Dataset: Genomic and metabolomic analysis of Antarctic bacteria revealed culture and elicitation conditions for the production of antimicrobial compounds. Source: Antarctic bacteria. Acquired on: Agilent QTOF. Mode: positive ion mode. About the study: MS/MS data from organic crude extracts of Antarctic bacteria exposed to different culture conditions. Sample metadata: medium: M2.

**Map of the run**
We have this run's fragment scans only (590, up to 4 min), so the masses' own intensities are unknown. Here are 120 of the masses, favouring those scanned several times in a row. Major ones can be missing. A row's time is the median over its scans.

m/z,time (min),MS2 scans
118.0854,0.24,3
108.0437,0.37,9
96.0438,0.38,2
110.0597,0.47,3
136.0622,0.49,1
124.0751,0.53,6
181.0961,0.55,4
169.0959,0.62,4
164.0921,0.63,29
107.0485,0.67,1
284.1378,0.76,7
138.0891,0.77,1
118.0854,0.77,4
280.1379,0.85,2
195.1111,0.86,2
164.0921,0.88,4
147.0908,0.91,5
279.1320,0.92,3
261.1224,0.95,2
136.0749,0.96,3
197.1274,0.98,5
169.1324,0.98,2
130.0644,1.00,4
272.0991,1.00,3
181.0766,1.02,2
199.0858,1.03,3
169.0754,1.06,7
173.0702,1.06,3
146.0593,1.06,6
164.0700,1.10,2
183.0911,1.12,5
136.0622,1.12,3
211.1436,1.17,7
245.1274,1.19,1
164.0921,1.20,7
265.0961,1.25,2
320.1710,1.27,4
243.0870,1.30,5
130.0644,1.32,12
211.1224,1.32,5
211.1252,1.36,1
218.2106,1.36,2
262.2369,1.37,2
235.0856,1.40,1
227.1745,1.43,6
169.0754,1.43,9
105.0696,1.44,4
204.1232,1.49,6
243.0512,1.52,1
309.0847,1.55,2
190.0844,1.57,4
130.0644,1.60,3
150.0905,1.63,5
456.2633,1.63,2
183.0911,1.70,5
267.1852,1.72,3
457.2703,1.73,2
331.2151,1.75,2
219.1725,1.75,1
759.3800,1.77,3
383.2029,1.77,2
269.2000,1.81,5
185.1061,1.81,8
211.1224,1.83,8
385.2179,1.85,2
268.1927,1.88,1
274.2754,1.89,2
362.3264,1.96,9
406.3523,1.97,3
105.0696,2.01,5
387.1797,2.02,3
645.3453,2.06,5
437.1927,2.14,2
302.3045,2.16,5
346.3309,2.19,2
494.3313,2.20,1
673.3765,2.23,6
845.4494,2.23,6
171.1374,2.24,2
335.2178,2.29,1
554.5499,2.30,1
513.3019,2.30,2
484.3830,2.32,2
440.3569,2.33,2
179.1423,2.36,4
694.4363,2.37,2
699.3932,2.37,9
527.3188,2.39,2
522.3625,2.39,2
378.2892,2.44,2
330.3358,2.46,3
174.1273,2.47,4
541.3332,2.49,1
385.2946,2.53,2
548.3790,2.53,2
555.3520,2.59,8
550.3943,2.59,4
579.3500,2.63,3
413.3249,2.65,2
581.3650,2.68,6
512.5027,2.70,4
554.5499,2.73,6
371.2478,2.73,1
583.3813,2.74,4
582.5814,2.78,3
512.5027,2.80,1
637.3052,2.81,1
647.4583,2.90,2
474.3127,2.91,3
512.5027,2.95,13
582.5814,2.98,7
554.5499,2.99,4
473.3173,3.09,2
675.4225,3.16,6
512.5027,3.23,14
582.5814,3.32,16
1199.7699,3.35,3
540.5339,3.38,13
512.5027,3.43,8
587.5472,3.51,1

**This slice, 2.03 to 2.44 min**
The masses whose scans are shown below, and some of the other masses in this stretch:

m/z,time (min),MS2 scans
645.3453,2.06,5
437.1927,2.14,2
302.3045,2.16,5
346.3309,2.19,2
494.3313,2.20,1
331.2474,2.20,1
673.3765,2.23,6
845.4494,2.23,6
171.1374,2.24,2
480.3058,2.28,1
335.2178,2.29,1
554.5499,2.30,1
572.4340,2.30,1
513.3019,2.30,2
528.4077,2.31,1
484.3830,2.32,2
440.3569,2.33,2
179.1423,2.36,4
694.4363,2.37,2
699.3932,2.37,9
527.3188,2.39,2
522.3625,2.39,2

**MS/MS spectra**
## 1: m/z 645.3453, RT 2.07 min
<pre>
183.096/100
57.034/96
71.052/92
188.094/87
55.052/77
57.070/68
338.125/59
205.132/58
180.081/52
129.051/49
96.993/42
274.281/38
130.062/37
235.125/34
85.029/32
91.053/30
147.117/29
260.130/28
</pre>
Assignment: Fragments with one fitting formula: 147.117 C11H15+, 85.029 C4H5O2+, 57.070 C4H9+, 57.034 C3H5O+. Formula: undetermined. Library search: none.

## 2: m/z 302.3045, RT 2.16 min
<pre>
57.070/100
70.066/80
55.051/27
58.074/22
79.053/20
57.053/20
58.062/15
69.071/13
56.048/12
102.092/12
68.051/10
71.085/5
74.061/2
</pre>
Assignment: C18H40NO2+; most likely C18H39NO2 as [M+H]+. No structure assigned. (p = 0.81).
Fragment ions: m/z 102.092 C5H12NO+; m/z 79.053 C6H7+; m/z 71.085 C5H11+; m/z 70.066 C4H8N+; m/z 69.071 C5H9+; m/z 57.070 C4H9+; m/z 56.048 C3H6N+

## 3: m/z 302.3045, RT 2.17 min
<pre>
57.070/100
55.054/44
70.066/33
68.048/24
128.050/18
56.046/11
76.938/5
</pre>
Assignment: Ion formula C18H40NO2+; adduct and structure open. (p = 1.00). Likely class: Organonitrogen compounds.
Possible structures for C18H39NO2 [M+H]+ (probability): 0.37 2,2'-(Tetradecylimino)diethanol, CCCCCCCCCCCCCCN(CCO)CCO; 0.63 something else
Fragment ions: m/z 70.066 C4H8N+; m/z 68.048 C4H6N+; m/z 57.070 C4H9+; m/z 55.054 C4H7+

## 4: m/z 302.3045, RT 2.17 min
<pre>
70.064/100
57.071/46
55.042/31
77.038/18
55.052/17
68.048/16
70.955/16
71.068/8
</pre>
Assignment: Ion formula C18H40NO2+; adduct and structure open. (p = 0.99).
Fragment ions: m/z 70.064 C4H8N+; m/z 68.048 C4H6N+; m/z 57.071 C4H9+

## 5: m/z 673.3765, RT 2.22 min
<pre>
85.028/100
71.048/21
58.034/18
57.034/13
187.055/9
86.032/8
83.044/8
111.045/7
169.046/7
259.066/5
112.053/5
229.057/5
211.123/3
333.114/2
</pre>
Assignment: Fragments with one fitting formula: 111.045 C6H7O2+, 57.034 C3H5O+. Formula: undetermined. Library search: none.

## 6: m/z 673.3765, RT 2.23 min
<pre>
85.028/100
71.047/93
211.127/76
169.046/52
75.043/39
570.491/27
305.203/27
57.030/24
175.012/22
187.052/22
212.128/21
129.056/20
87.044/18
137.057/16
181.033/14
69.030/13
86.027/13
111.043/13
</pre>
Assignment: Fragments with one fitting formula: 87.044 C4H7O2+, 75.043 C3H7O2+. Formula: undetermined. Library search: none.

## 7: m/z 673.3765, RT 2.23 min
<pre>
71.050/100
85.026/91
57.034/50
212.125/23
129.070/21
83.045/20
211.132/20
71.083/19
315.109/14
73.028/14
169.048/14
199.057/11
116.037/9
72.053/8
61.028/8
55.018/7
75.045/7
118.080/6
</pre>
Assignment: Fragments with one fitting formula: 129.070 C10H9+, 75.045 C3H7O2+, 73.028 C3H5O2+, 61.028 C2H5O2+, 57.034 C3H5O+, 55.018 C3H3O+. Formula: undetermined. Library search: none.

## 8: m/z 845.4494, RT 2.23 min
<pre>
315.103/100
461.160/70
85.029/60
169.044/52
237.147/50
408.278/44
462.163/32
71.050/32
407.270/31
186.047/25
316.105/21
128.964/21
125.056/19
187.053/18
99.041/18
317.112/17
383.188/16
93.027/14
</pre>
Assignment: Fragments with one fitting formula: 85.029 C4H5O2+, 71.050 C4H7O+. Formula: undetermined. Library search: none.

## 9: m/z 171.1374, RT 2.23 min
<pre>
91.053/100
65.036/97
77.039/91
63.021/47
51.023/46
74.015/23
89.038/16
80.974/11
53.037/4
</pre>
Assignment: C10H19O2+; most likely C10H18O2 as [M+H]+. No structure assigned. (p = 0.97).
Possible structures for C10H18O2 [M+H]+ (probability): 0.05 2-exo-hydroxy-1,8-cineole, CC1(C)OC2(C)CCC1CC2O; 0.05 gamma-Decalactone, CCCCCCC1CCC(=O)O1; 0.03 8-hydroxy-3-methylnon-2-en-4-one, CC=C(C)C(=O)CCCC(C)O; 0.03 C=CC1(C)CCC(C(C)(C)O)O1; 0.84 something else
Fragment ions: m/z 91.053 C7H7+; m/z 77.039 C6H5+; m/z 51.023 C4H3+

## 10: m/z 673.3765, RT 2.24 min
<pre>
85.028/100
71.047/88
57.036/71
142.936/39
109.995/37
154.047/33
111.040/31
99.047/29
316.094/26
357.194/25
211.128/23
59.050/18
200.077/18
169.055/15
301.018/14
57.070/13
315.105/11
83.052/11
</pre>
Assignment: Fragments with one fitting formula: 85.028 C4H5O2+, 59.050 C3H7O+, 57.070 C4H9+. Formula: undetermined. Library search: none.

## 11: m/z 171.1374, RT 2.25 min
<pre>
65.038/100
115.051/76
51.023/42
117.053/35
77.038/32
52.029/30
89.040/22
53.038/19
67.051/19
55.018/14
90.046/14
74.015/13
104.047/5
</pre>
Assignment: C10H19O2+; most likely C10H18O2 as [M+H]+. No structure assigned.

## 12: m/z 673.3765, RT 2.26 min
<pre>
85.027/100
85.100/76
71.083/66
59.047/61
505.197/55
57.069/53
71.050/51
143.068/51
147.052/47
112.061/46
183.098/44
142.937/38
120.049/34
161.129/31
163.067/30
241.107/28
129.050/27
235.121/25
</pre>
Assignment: Fragments with one fitting formula: 85.100 C6H13+, 57.069 C4H9+. Formula: undetermined. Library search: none.

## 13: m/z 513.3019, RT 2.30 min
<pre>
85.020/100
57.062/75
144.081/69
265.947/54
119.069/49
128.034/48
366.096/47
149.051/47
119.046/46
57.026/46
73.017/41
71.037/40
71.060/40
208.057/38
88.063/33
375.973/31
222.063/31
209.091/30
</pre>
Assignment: Fragments with one fitting formula: 144.081 C10H10N+, 119.069 C5H11O3+, 71.060 C3H7N2+. Formula: undetermined. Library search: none.

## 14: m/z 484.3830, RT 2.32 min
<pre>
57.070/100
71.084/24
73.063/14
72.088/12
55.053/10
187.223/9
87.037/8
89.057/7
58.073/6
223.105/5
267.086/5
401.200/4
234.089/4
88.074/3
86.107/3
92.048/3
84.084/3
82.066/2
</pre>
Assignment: C24H54NO8+; most likely C24H50O8 as [M+NH4]+. No structure assigned. (p = 0.89). Likely class: Organooxygen compounds. This scan alone may not settle the call.
Possible structures for C24H50O8 [M+NH4]+ (probability): 0.39 CCCCCCCCCCOCCOCCOCCOCCOCCOCCOCCO; 0.61 something else
Fragment ions: m/z 73.063 C4H9O+; m/z 57.070 C4H9+; m/z 55.053 C4H7+

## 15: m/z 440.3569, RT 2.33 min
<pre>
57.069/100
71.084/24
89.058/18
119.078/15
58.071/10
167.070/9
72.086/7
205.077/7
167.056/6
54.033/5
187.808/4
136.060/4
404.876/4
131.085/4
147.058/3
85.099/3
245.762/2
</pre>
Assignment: C22H50NO7+; most likely C22H46O7 as [M+NH4]+. No structure assigned. (p = 0.80). Likely class: Organooxygen compounds.
Possible structures for C22H46O7 [M+NH4]+ (probability): 0.50 CCCCCCCCCCOCCOCCOCCOCCOCCOCCO; 0.50 something else
Fragment ions: m/z 167.070 C9H11O3+; m/z 167.056 C5H11O6+; m/z 89.058 C4H9O2+; m/z 71.084 C5H11+; m/z 57.069 C4H9+

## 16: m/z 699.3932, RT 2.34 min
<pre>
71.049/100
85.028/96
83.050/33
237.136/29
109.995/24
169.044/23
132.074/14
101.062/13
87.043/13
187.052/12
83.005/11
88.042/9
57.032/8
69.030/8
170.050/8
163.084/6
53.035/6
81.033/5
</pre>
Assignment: Fragments with one fitting formula: 87.043 C4H7O2+, 85.028 C4H5O2+, 57.032 C3H5O+. Formula: undetermined. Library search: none.

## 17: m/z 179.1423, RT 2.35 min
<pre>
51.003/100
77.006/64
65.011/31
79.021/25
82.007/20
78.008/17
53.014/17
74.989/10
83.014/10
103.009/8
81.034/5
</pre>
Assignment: Ion formula C12H19O+; adduct and structure open. This scan alone may not settle the call. Some main peaks are unassigned, so the spectrum may be mixed.

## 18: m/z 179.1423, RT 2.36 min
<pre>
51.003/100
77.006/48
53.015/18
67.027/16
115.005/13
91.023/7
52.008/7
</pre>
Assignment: Ion formula C12H19O+; adduct and structure open. This scan alone may not settle the call. Some main peaks are unassigned, so the spectrum may be mixed.

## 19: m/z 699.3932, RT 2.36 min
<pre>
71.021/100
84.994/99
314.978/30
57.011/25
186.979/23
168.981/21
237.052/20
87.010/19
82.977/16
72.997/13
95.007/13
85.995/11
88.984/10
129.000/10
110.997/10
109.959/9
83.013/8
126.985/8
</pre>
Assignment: Fragments with one fitting formula: 83.013 C4H3O2+. Formula: undetermined. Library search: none.

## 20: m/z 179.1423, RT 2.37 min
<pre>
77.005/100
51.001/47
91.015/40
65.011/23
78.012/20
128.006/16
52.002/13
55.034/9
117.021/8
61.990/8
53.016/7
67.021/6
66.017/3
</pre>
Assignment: Ion formula C12H19O+; adduct and structure open. This scan alone may not settle the call. Some main peaks are unassigned, so the spectrum may be mixed.

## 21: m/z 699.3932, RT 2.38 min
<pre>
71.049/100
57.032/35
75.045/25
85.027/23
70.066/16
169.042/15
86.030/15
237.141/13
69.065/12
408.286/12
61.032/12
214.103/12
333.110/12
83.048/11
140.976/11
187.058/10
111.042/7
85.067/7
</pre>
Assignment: Fragments with one fitting formula: 75.045 C3H7O2+, 70.066 C4H8N+, 57.032 C3H5O+. Possible markers: 70.066 (proline immonium). Formula: undetermined. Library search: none.

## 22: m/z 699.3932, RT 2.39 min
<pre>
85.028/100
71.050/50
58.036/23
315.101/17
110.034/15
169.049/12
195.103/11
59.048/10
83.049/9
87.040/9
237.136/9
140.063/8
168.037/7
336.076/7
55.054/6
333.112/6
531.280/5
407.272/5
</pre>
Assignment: Fragments with one fitting formula: 71.050 C4H7O+, 59.048 C3H7O+, 55.054 C4H7+. Formula: undetermined. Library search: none.

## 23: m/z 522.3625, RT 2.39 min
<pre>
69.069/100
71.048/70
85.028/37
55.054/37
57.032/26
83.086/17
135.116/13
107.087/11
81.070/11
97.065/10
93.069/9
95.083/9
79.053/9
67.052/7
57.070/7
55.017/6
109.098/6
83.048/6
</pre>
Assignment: C26H52NO9+; most likely C26H48O9 as [M+NH4]+. No structure assigned. (p = 0.99). Likely class: Fatty Acyls.
Fragment ions: m/z 135.116 C10H15+; m/z 97.065 C6H9O+; m/z 93.069 C7H9+; m/z 85.028 C4H5O2+; m/z 83.086 C6H11+; m/z 83.048 C5H7O+; m/z 81.070 C6H9+; m/z 79.053 C6H7+; m/z 71.048 C4H7O+; m/z 69.069 C5H9+; m/z 57.070 C4H9+; m/z 57.032 C3H5O+; m/z 55.054 C4H7+; m/z 55.017 C3H3O+

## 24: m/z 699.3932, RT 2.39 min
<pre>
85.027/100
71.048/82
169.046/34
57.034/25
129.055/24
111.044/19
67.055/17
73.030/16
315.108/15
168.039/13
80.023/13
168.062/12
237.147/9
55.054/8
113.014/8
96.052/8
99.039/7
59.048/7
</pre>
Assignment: Fragments with one fitting formula: 80.023 C3H2N3+, 67.055 C5H7+, 59.048 C3H7O+, 57.034 C3H5O+, 55.054 C4H7+. Formula: undetermined. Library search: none.

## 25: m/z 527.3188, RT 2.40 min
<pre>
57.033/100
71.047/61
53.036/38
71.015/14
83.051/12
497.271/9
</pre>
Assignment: Comes out with scan 23, and together they fit one molecule, C26H48O9, as [M+NH4]+ there and [M+Na]+ here. The ion is then C26H48NaO9+.
Fragment ions: m/z 497.271 C24H42NaO9+; m/z 57.033 C3H5O+

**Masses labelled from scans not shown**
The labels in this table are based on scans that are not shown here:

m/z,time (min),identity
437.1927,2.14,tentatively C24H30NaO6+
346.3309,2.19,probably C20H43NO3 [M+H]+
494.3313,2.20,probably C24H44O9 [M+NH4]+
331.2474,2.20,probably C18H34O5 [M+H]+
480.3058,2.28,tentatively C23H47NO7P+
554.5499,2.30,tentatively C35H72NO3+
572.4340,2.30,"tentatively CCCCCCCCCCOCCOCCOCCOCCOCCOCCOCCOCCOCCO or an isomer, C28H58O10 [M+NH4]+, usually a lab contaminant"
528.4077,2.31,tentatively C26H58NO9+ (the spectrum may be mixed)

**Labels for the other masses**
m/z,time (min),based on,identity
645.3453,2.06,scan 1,unassigned
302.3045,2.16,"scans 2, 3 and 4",probably C18H39NO2 [M+H]+
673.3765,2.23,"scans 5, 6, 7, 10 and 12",unassigned
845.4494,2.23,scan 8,unassigned
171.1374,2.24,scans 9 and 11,probably C10H18O2 [M+H]+
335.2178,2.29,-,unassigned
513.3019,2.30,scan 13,unassigned
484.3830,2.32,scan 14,probably C24H50O8 [M+NH4]+
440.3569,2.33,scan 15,probably C22H46O7 [M+NH4]+
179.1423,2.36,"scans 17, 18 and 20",probably C12H19O+ (the spectrum may be mixed)
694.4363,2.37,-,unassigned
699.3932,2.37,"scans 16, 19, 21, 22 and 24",unassigned
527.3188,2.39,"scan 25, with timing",probably [M+Na]+ of the molecule that gives 522.3625 (C26H48O9)
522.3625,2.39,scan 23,probably C26H48O9 [M+NH4]+

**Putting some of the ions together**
- At 2.39 min, 2 masses probably come from one molecule, C26H48O9: 522.3625 [M+NH4]+ and 527.3188 [M+Na]+.